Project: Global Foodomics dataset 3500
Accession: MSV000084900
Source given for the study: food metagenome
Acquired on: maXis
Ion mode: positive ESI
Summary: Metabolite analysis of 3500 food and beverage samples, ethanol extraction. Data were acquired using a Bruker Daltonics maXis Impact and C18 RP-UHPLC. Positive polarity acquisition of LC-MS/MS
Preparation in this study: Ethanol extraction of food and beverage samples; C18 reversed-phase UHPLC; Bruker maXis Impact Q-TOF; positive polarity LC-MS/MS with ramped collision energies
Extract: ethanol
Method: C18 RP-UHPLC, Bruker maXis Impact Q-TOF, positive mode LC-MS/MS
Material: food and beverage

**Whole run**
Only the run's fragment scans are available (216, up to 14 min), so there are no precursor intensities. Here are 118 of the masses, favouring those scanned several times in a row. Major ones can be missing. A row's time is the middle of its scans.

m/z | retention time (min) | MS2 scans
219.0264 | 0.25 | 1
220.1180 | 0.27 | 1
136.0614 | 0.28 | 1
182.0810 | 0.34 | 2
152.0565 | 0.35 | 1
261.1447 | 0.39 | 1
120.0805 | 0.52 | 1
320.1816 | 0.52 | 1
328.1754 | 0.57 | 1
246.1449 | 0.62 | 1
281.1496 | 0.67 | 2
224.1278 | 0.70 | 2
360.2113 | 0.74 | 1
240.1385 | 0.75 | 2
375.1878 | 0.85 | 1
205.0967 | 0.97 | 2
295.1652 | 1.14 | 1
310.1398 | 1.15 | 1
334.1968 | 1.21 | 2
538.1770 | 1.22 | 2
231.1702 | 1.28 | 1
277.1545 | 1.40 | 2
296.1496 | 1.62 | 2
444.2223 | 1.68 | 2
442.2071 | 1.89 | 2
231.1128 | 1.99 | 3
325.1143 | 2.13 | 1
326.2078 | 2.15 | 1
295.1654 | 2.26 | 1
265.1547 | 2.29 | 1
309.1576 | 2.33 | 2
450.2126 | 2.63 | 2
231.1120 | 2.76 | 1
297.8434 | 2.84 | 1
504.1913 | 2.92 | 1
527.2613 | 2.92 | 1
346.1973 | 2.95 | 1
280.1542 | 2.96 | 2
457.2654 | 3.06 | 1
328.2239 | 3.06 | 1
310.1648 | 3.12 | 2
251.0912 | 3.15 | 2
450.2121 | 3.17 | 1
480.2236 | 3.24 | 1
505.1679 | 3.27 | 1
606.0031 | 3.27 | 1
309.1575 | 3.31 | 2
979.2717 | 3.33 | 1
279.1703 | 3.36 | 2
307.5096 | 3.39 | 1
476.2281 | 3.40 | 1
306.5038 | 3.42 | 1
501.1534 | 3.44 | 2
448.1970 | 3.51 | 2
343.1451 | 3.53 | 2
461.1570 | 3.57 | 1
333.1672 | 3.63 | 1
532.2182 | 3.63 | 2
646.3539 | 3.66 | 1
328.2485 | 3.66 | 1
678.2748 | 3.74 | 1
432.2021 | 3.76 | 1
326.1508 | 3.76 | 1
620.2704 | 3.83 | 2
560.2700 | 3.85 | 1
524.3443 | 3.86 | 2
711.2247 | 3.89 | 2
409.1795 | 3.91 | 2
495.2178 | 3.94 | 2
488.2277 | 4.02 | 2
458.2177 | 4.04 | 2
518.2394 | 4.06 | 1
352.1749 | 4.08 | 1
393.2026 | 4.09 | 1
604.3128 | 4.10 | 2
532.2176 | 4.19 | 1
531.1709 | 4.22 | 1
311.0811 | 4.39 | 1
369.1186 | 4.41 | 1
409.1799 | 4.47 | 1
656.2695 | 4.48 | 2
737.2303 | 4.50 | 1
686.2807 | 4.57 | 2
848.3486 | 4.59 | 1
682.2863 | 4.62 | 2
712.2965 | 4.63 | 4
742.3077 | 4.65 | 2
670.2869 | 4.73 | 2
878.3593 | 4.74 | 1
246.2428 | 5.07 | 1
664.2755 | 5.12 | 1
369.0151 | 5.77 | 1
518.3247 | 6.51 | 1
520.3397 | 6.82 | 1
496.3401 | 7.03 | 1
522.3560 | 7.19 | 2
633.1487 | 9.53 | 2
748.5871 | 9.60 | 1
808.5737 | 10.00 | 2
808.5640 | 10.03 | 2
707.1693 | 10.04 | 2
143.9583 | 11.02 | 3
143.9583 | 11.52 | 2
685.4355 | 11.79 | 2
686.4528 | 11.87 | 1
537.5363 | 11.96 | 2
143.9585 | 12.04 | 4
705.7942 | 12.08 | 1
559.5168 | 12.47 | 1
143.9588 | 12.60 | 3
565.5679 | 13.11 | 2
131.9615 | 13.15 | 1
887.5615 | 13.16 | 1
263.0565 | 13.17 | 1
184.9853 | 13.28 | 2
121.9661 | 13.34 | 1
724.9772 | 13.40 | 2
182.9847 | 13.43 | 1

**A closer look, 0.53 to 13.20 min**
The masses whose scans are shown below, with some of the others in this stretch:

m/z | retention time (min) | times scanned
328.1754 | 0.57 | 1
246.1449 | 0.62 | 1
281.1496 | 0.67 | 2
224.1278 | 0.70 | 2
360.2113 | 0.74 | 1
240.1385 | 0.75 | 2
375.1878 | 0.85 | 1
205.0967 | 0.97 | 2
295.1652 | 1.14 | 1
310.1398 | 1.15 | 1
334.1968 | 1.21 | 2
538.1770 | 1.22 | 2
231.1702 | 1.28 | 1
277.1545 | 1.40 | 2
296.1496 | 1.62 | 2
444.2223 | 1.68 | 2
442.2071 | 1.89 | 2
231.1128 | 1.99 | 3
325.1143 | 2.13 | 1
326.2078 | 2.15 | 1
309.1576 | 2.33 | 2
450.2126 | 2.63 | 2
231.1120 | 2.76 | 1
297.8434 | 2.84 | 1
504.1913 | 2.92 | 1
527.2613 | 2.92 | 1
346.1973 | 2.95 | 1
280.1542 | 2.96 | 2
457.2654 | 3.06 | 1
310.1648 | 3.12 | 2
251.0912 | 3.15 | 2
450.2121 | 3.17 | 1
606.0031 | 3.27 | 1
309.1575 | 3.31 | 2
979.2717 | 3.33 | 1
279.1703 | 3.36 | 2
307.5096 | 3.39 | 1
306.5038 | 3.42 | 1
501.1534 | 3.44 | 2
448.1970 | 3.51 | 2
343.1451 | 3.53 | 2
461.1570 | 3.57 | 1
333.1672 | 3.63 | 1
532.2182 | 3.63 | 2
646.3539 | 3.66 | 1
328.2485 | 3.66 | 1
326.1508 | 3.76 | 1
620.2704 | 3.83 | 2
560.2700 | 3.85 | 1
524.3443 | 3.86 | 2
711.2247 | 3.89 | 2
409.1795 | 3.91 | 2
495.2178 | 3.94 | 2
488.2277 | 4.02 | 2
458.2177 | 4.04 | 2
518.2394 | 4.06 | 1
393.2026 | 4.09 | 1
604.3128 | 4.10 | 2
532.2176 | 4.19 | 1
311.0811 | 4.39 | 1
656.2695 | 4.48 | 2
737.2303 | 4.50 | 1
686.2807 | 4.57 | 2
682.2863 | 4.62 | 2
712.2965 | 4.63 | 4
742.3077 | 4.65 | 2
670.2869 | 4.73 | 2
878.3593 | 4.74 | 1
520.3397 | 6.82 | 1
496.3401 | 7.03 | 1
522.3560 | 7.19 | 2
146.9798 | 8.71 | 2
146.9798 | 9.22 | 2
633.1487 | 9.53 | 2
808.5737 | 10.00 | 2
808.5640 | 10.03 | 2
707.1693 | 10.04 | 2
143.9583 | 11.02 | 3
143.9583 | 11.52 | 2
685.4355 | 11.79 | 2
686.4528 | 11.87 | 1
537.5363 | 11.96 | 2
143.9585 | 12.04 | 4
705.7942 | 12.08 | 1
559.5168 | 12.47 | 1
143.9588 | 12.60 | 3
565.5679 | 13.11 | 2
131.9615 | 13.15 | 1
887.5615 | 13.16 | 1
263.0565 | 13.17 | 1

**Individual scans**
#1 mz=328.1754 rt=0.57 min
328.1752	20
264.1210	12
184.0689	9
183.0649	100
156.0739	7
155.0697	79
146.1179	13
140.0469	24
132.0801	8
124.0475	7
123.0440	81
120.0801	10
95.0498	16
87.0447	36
Ion formula probably C16H26NO6+. (p = 0.59).
Fragment ions:
m/z 87.0447 C4H7O2+
m/z 95.0498 C6H7O+
m/z 120.0801 C8H10N+
m/z 123.0440 C7H7O2+
m/z 132.0801 C9H10N+
m/z 140.0469 C7H8O3+•
m/z 146.1179 C7H16NO2+
m/z 155.0697 C8H11O3+
m/z 183.0649 C9H11O4+
m/z 328.1752 precursor

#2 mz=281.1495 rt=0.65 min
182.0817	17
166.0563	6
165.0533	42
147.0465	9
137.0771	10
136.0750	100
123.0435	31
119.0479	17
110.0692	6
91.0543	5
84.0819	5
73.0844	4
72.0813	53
Ion C14H21N2O4+, likely [M+H]+ of C14H20N2O4; structure open. (p = 0.99). Likely class: Carboxylic acids and derivatives.
Fragment ions:
m/z 72.0813 C4H10N+
m/z 91.0543 C7H7+
m/z 123.0435 C7H7O2+
m/z 136.0750 C8H10NO+
m/z 182.0817 C9H12NO3+ loss of C5H9NO

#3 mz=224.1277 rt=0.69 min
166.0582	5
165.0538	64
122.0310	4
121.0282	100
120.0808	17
Ion C12H18NO3+, likely [M]+ of C12H18NO3; structure open. (p = 0.75).
Fragment ions:
m/z 120.0808 C8H10N+
m/z 121.0282 C7H5O2+
m/z 165.0538 C9H9O3+ loss of C3H9N
Candidates for C12H18NO3 [M]+, with the chance of each:
4-Hydroxybenzoylcholine, C[N+](C)(C)CCOC(=O)c1ccc(O)cc1, p=0.30
none of these, p=0.70

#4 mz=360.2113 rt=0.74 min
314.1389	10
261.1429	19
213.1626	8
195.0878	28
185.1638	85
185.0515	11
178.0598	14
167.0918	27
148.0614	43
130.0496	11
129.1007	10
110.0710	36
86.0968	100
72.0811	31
[M+H]+ of C16H29N3O6; a weak lead is Leu-Val-Glu, CC(C)CC(N)C(=O)NC(C(=O)NC(CCC(=O)O)C(=O)O)C(C)C or something close to it. (p = 0.51).
Fragment ions:
m/z 72.0811 C4H10N+
m/z 86.0968 C5H12N+
m/z 110.0710 C5H8N3+
m/z 130.0496 C5H8NO3+
m/z 167.0918 C6H15O5+
m/z 185.1638 C10H21N2O+
m/z 195.0878 C10H13NO3+•
m/z 261.1429 C11H21N2O5+ loss of C5H9NO
Candidates for C16H29N3O6 [M+H]+, with the chance of each:
Leu-Val-Glu, CC(C)CC(N)C(=O)NC(C(=O)NC(CCC(=O)O)C(=O)O)C(C)C, p=0.07
Ile-Val-Glu, CCC(C)C(N)C(=O)NC(C(=O)NC(CCC(=O)O)C(=O)O)C(C)C, p=0.06
none of these, p=0.87

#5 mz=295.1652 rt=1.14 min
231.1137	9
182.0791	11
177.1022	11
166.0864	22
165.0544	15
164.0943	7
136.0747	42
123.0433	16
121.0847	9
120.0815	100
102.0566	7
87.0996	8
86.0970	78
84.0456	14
Likely H-Tyr-Leu-OH, CC(C)CC(NC(=O)C(N)Cc1ccc(O)cc1)C(=O)O or a close isomer (C15H22N2O4, [M+H]+). (p = 0.74). Likely class: Carboxylic acids and derivatives.
Fragment ions:
m/z 86.0970 C5H12N+
m/z 120.0815 C8H10N+
m/z 123.0433 C7H7O2+
m/z 136.0747 C8H10NO+
m/z 165.0544 C9H9O3+
m/z 166.0864 C9H12NO2+
m/z 177.1022 C10H13N2O+

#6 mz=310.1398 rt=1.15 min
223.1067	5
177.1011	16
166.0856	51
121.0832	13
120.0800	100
Likely Ser-Gly-Phe, NC(CO)C(=O)NCC(=O)NC(Cc1ccccc1)C(=O)O or a close isomer (C14H19N3O5, [M+H]+). (p = 0.75).
Fragment ions:
m/z 120.0800 C8H10N+
m/z 166.0856 C9H12NO2+
m/z 177.1011 C10H13N2O+
m/z 223.1067 C11H15N2O3+ loss of C3H5NO2

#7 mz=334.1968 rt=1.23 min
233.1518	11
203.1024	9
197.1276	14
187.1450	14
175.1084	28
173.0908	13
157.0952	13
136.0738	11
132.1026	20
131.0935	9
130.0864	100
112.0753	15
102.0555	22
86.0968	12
Ion C14H28N3O6+, likely [M+H]+ of C14H27N3O6; structure open. A better scan would help confirm this. (p = 0.92).
Fragment ions:
m/z 86.0968 C5H12N+
m/z 102.0555 C4H8NO2+
m/z 112.0753 C6H10NO+
m/z 130.0864 C6H12NO2+
m/z 132.1026 C6H14NO2+
m/z 175.1084 C7H15N2O3+
m/z 197.1276 C10H17N2O2+
m/z 203.1024 C8H15N2O4+
m/z 233.1518 C13H19N3O+•

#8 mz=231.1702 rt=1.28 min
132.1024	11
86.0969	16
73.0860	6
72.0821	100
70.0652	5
Composition C11H23N2O3+; not identified further. A better scan would help confirm this.

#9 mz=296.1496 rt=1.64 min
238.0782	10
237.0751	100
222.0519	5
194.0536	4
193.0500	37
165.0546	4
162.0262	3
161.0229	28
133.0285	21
[M]+ of C15H22NO5; best candidate, uncertain: COc1cc(C=CC(=O)OCC[N+](C)(C)C)cc(O)c1O. (p = 0.68). Likely class: Cinnamic acids and derivatives.
Fragment ions:
m/z 133.0285 C8H5O2+
m/z 161.0229 C9H5O3+
m/z 165.0546 C9H9O3+
m/z 193.0500 C10H9O4+
m/z 237.0751 C12H13O5+ loss of C3H9N
Candidates for C15H22NO5 [M]+, with the chance of each:
COc1cc(C=CC(=O)OCC[N+](C)(C)C)cc(O)c1O, p=0.68
none of these, p=0.32

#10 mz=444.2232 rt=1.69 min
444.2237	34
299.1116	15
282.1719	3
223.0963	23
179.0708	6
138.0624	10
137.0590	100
Ion formula probably C21H34NO9+. This ion alone may not settle the call. (p = 0.67).
Fragment ions:
m/z 137.0590 C8H9O2+
m/z 179.0708 C10H11O3+
m/z 223.0963 C12H15O4+
m/z 299.1116 C14H19O7+
m/z 444.2237 precursor

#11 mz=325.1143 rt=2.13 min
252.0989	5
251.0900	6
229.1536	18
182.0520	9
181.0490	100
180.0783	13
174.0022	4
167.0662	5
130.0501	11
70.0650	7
By mass alone: 130.0501 C5H8NO3+, 70.0650 C4H8N+. Formula candidates: C13H17N4O6+ 0.46.

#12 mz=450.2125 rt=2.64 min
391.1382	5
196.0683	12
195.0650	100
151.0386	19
Ion C23H32NO8+, likely [M]+ of C23H32NO8; structure open. (p = 0.85). Likely class: Benzene and substituted derivatives.
Fragment ions:
m/z 151.0386 C8H7O3+
m/z 195.0650 C10H11O4+
m/z 391.1382 C20H23O8+ loss of C3H9N
Candidates for C23H32NO8 [M]+, with the chance of each:
COc1cc(C(O)C(CO)Oc2ccc(C(=O)OCC[N+](C)(C)C)cc2OC)ccc1O (in silico), p=0.20
none of these, p=0.80

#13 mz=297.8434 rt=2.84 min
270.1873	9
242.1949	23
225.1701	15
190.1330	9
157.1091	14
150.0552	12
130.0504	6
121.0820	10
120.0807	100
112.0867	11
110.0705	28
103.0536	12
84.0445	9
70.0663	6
By mass alone: 84.0445 C4H6NO+.

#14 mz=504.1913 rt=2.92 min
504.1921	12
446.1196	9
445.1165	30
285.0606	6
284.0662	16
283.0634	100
Neutral losses: C3H9N to 445.1165.

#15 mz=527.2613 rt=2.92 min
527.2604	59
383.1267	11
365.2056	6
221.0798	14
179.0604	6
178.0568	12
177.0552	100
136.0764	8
Ion formula probably C28H40NaO8+. (p = 0.68).
Fragment ions:
m/z 177.0552 C10H9O3+
m/z 221.0798 C12H13O4+
m/z 527.2604 precursor

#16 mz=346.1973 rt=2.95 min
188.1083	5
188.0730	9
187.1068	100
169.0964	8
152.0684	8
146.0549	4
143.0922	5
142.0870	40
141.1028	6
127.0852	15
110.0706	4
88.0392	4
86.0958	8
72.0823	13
[M+H]+ of C15H27N3O6; a weak lead is Asp-Val-Leu, CC(C)CC(NC(=O)C(NC(=O)C(N)CC(=O)O)C(C)C)C(=O)O or something close to it. (p = 0.51). Likely class: Polypeptides.
Fragment ions:
m/z 86.0958 C5H12N+
m/z 88.0392 C3H6NO2+
m/z 141.1028 C7H13N2O+
m/z 142.0870 C7H12NO2+
m/z 169.0964 C8H13N2O2+
m/z 187.1068 C8H15N2O3+
Candidates for C15H27N3O6 [M+H]+, with the chance of each:
Asp-Val-Leu, CC(C)CC(NC(=O)C(NC(=O)C(N)CC(=O)O)C(C)C)C(=O)O, p=0.18
Asp-Val-Ile, CCC(C)C(NC(=O)C(NC(=O)C(N)CC(=O)O)C(C)C)C(=O)O, p=0.08
none of these, p=0.74

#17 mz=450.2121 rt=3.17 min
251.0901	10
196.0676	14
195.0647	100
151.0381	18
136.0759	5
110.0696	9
Ion C23H32NO8+, likely [M]+ of C23H32NO8; structure open. (p = 0.84). Likely class: Benzene and substituted derivatives.
Fragment ions:
m/z 136.0759 C8H10NO+
m/z 151.0381 C8H7O3+
m/z 195.0647 C10H11O4+
m/z 251.0901 C13H15O5+
Candidates for C23H32NO8 [M]+, with the chance of each:
COc1cc(C(O)C(CO)Oc2ccc(C(=O)OCC[N+](C)(C)C)cc2OC)ccc1O (in silico), p=0.20
none of these, p=0.80

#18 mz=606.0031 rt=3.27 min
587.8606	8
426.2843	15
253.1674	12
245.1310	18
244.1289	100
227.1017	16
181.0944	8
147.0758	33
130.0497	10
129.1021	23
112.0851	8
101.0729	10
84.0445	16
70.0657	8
By mass alone: 147.0758 C5H11N2O3+, 130.0497 C5H8NO3+, 129.1021 C6H13N2O+, 84.0445 C4H6NO+, 70.0657 C4H8N+. Possible markers: 84.0445 (glutamate or glutamine fragment).

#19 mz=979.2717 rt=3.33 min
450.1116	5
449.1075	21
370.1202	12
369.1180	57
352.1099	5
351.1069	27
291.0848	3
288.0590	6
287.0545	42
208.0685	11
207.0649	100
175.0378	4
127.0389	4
[M+H]+ of C44H50O25; a weak lead is COc1cc(C=CC(=O)OC2C(OC3C(Oc4c(-c5ccc(O)cc5)oc5cc(OC6OC(CO)C(O)C(O)C6O)cc(O)c5c4=O)OC(CO)C(O)C3O)OC(CO)C(O)C2O)cc(OC)c1O or something close to it. (p = 0.53). Likely class: Flavonoids.
Fragment ions:
m/z 127.0389 C6H7O3+
m/z 175.0378 C10H7O3+
m/z 207.0649 C11H11O4+
m/z 287.0545 C15H11O6+
m/z 351.1069 C17H19O8+
m/z 369.1180 C17H21O9+
m/z 449.1075 C21H21O11+
Candidates for C44H50O25 [M+H]+, with the chance of each:
COc1cc(C=CC(=O)OC2C(OC3C(Oc4c(-c5ccc(O)cc5)oc5cc(OC6OC(CO)C(O)C(O)C6O)cc(O)c5c4=O)OC(CO)C(O)C3O)OC(CO)C(O)C2O)cc(OC)c1O, p=0.11
COc1cc(C=CC(=O)OC2C(Oc3c(-c4ccc(O)cc4)oc4cc(OC5OC(CO)C(O)C(O)C5OC5OC(CO)C(O)C(O)C5O)cc(O)c4c3=O)OC(CO)C(O)C2O)cc(OC)c1O, p=0.10
COc1cc(C=CC(=O)OCC2OC(OC3C(Oc4c(-c5ccc(O)cc5)oc5cc(OC6OC(CO)C(O)C(O)C6O)cc(O)c5c4=O)OC(CO)C(O)C3O)C(O)C(O)C2O)cc(OC)c1O, p=0.04
none of these, p=0.75

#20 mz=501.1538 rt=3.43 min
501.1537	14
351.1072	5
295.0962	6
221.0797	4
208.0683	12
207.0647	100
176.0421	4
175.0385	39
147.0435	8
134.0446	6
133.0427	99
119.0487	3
Formula candidates: C21H29N2O10S+ 0.32.

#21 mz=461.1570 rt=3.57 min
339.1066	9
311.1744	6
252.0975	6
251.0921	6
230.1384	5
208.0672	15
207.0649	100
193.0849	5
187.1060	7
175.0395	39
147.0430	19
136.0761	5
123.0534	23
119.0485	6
Unassigned.

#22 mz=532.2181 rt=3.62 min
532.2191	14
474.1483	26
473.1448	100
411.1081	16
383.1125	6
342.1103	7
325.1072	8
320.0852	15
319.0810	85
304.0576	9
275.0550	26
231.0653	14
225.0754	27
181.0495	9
Ion C27H34NO10+, likely [M]+ of C27H34NO10; structure open. (p = 0.80).
Fragment ions:
m/z 181.0495 C9H9O4+
m/z 225.0754 C11H13O5+
m/z 231.0653 C13H11O4+
m/z 275.0550 C14H11O6+
m/z 319.0810 C16H15O7+
m/z 325.1072 C19H17O5+
m/z 383.1125 C21H19O7+
m/z 473.1448 C24H25O10+ loss of C3H9N
m/z 532.2191 precursor
Candidates for C27H34NO10 [M]+, with the chance of each:
COc1cc(C2c3c(cc(OC)c(O)c3OC)C=C(C(=O)O)C2C(=O)OCC[N+](C)(C)C)cc(OC)c1O (in silico), p=0.12
none of these, p=0.88

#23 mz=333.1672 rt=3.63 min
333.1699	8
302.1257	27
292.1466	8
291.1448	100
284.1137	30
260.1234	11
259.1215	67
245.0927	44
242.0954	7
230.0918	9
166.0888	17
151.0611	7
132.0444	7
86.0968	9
Ion formula probably C15H21N6O3+. (p = 0.71).
Fragment ions:
m/z 86.0968 C5H12N+
m/z 132.0444 C8H6NO+
m/z 151.0611 C6H7N4O+
m/z 230.0918 C12H12N3O2+
m/z 245.0927 C13H13N2O3+ loss of C2H8N4
m/z 284.1137 C14H14N5O2+
m/z 291.1448 C14H19N4O3+ loss of CH2N2
m/z 302.1257 C14H16N5O3+ loss of CH5N
m/z 333.1699 precursor

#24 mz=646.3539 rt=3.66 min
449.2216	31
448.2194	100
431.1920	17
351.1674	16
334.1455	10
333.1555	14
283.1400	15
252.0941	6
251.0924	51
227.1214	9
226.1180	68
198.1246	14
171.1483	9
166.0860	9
Likely CC(C)C(N)C(=O)NC(C(=O)N1CCCC1C(=O)NC(CCC(N)=O)C(=O)NCC(=O)NC(Cc1ccccc1)C(=O)O)C(C)C or a close isomer (C31H47N7O8, [M+H]+). (p = 0.77). Likely class: Polypeptides.
Fragment ions:
m/z 166.0860 C9H12NO2+
m/z 171.1483 C9H19N2O+
m/z 226.1180 C10H16N3O3+
m/z 251.0924 C14H11N4O+
m/z 283.1400 C12H19N4O4+
m/z 334.1455 C10H20N7O6+
m/z 431.1920 C21H27N4O6+
m/z 448.2194 C21H30N5O6+

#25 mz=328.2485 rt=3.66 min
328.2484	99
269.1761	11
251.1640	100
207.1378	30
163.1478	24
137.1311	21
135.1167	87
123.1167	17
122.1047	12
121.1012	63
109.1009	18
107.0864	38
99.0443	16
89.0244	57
Ion formula probably C18H34NO4+. (p = 0.87).
Fragment ions:
m/z 99.0443 C5H7O2+
m/z 107.0864 C8H11+
m/z 109.1009 C8H13+
m/z 121.1012 C9H13+
m/z 123.1167 C9H15+
m/z 135.1167 C10H15+
m/z 163.1478 C12H19+
m/z 251.1640 C15H23O3+
m/z 328.2484 precursor

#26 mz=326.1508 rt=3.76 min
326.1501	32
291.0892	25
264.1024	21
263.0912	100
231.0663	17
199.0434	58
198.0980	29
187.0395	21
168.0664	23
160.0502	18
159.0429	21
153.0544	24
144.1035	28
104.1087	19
By mass alone: 153.0544 C8H9O3+.

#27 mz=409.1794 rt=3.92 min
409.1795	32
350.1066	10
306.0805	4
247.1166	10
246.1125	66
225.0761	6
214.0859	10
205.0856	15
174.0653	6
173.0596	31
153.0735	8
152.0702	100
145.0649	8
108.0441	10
Neutral losses: C3H9N to 350.1066. Formula candidates: C20H29N2O5S+ 0.24.

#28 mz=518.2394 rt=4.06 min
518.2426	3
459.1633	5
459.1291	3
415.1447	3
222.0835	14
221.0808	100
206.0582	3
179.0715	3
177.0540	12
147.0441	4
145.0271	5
Ion formula probably C28H32N5O5+. This ion alone may not settle the call. (p = 0.62).
Fragment ions:
m/z 177.0540 C10H9O3+
m/z 459.1633 C25H23N4O5+ loss of C3H9N
m/z 518.2426 precursor

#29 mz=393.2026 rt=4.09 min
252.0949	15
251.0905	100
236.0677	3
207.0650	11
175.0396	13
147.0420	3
Ion formula probably C20H29N2O6+. This ion alone may not settle the call. (p = 0.89).
Fragment ions:
m/z 175.0396 C10H7O3+
m/z 207.0650 C11H11O4+
m/z 251.0905 C13H15O5+

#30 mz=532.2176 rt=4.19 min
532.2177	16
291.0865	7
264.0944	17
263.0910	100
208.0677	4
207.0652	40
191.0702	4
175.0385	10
Ion C27H34NO10+, likely [M+NH4]+ of C27H30O10; structure open. (p = 0.70).
Fragment ions:
m/z 175.0385 C10H7O3+
m/z 207.0652 C11H11O4+
m/z 263.0910 C14H15O5+
m/z 291.0865 C15H15O6+
m/z 532.2177 precursor
Candidates for C27H30O10 [M+NH4]+, with the chance of each:
CCOC(=O)C=Cc1cc(OC)c(OC(=O)C=Cc2cc(OC)c(OC(=O)CC)c(OC)c2)c(OC)c1 (in silico), p=0.10
none of these, p=0.90

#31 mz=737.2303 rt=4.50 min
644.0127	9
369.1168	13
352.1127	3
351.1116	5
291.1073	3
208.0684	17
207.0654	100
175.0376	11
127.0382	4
Ion C34H41O18+, likely [M+H-H2O]+ of C34H42O19; structure open. (p = 0.95). Likely class: Cinnamic acids and derivatives.
Fragment ions:
m/z 127.0382 C6H7O3+
m/z 207.0654 C11H11O4+
m/z 351.1116 C10H23O13+
m/z 369.1168 C17H21O9+
Candidates for C34H42O19 [M+H-H2O]+, with the chance of each:
1,2-Disinapoylgentiobiose, COc1cc(C=CC(=O)OC2OC(COC3OC(CO)C(O)C(O)C3O)C(O)C(O)C2OC(=O)C=Cc2cc(OC)c(O)c(OC)c2)cc(OC)c1O, p=0.06
3',6-Disinapoylsucrose, COc1cc(C=CC(=O)OCC2OC(OC3(CO)OC(CO)C(O)C3OC(=O)C=Cc3cc(OC)c(O)c(OC)c3)C(O)C(O)C2O)cc(OC)c1O, p=0.06
COc1cc(C=CC(=O)OCC2OC(CO)(OC3OC(CO)C(O)C(OC(=O)C=Cc4cc(OC)c(O)c(OC)c4)C3O)C(O)C2O)cc(OC)c1O, p=0.03
none of these, p=0.85

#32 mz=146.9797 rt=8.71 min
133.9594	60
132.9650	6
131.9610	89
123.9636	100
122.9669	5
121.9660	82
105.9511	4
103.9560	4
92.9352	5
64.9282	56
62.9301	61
Likely inorganic or metal-containing ion. (p = 0.80)

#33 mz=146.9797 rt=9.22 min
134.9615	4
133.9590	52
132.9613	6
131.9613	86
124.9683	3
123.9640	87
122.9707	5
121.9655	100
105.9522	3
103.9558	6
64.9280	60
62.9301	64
Likely inorganic or metal-containing ion. (p = 0.80)

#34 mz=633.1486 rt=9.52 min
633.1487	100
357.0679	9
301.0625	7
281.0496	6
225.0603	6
Likely siloxane background ion. A better scan would help confirm this. (p = 0.93)

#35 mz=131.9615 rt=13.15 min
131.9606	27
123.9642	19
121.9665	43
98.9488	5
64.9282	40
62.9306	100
Likely inorganic or metal-containing ion. (p = 0.80)

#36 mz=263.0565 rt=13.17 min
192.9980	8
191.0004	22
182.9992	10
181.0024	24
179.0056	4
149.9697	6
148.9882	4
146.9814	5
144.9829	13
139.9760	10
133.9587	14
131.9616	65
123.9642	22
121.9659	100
Likely inorganic or metal-containing ion. (p = 0.80)

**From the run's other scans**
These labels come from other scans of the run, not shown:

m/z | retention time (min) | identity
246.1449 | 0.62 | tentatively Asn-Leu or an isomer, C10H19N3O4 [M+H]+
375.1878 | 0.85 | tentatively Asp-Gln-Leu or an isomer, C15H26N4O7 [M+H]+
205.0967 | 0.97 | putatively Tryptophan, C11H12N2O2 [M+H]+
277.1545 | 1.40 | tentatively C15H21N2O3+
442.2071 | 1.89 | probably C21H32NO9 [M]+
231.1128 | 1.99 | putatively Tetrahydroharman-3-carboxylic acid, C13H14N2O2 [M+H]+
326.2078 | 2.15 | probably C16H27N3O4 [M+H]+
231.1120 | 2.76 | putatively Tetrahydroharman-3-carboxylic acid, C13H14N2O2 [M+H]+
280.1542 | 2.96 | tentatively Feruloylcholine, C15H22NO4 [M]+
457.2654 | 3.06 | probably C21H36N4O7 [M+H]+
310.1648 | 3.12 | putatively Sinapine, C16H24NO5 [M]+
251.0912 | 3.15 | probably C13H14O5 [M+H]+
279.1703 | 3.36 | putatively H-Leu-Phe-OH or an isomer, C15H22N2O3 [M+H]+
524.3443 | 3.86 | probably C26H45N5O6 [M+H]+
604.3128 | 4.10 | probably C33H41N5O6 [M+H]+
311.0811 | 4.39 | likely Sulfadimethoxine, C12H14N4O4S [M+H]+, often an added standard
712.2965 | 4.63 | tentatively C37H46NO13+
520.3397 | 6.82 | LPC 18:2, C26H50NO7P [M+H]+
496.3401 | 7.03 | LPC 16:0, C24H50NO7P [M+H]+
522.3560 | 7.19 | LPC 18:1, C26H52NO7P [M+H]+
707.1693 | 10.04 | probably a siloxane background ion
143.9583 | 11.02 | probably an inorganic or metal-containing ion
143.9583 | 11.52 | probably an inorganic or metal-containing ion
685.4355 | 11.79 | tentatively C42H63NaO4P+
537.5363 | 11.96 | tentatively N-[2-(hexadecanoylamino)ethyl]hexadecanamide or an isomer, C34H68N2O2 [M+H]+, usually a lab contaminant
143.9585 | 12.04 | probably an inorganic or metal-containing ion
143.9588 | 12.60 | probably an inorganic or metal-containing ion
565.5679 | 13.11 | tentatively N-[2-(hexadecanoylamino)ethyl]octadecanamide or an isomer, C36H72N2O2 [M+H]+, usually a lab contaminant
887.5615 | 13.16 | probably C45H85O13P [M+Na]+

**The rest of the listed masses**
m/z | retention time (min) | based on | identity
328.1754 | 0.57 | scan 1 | tentatively C16H26NO6+
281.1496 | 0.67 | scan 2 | probably C14H20N2O4 [M+H]+
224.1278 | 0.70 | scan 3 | probably C12H18NO3 [M]+
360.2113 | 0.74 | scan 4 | tentatively Leu-Val-Glu or an isomer, C16H29N3O6 [M+H]+
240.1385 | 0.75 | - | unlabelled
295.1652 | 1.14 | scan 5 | likely H-Tyr-Leu-OH or an isomer, C15H22N2O4 [M+H]+
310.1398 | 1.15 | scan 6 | likely Ser-Gly-Phe or an isomer, C14H19N3O5 [M+H]+
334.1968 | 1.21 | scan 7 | probably C14H27N3O6 [M+H]+
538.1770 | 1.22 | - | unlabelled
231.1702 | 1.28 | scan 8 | probably C11H23N2O3+
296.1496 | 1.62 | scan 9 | tentatively COc1cc(C=CC(=O)OCC[N+](C)(C)C)cc(O)c1O, C15H22NO5 [M]+
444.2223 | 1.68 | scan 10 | tentatively C21H34NO9+
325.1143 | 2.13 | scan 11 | unlabelled
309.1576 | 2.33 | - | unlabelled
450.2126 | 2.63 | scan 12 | probably C23H32NO8 [M]+
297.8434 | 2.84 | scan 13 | unlabelled
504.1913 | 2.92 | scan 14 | unlabelled
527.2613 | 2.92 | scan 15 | tentatively C28H40NaO8+
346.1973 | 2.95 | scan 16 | tentatively Asp-Val-Leu or an isomer, C15H27N3O6 [M+H]+
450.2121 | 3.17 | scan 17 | probably C23H32NO8 [M]+
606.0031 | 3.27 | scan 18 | unlabelled
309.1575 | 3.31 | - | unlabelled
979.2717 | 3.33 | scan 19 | tentatively COc1cc(C=CC(=O)OC2C(OC3C(Oc4c(-c5ccc(O)cc5)oc5cc(OC6OC(CO)C(O)C(O)C6O)cc(O)c5c4=O)OC(CO)C(O)C3O)OC(CO)C(O)C2O)cc(OC)c1O or an isomer, C44H50O25 [M+H]+
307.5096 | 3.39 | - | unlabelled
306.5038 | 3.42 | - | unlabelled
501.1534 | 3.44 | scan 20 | unlabelled
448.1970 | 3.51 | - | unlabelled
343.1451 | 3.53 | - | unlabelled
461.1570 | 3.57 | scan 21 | unlabelled
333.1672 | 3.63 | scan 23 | tentatively C15H21N6O3+
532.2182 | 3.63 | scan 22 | probably C27H34NO10 [M]+
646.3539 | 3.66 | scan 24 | likely CC(C)C(N)C(=O)NC(C(=O)N1CCCC1C(=O)NC(CCC(N)=O)C(=O)NCC(=O)NC(Cc1ccccc1)C(=O)O)C(C)C or an isomer, C31H47N7O8 [M+H]+
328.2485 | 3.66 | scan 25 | tentatively C18H34NO4+
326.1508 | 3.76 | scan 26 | unlabelled
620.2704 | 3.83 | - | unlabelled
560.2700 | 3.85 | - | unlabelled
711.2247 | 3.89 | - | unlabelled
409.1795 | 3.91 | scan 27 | unlabelled
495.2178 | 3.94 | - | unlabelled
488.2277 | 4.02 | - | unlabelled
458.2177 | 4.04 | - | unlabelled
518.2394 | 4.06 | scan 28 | tentatively C28H32N5O5+
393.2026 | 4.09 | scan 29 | tentatively C20H29N2O6+
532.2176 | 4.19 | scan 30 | probably C27H30O10 [M+NH4]+
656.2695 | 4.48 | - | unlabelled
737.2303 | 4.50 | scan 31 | probably C34H42O19 [M+H-H2O]+
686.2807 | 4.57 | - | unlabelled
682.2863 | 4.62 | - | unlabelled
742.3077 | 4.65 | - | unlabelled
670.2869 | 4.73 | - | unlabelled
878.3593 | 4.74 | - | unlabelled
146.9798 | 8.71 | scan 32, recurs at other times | probably an inorganic or metal-containing ion (perhaps background, or a peak's tail)
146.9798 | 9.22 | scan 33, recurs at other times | probably an inorganic or metal-containing ion (perhaps background, or a peak's tail)
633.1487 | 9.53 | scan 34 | probably a siloxane background ion
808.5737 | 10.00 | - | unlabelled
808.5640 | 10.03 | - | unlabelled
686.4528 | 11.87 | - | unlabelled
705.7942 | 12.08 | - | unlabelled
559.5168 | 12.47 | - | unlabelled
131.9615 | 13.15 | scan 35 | probably an inorganic or metal-containing ion
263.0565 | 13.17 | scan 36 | probably an inorganic or metal-containing ion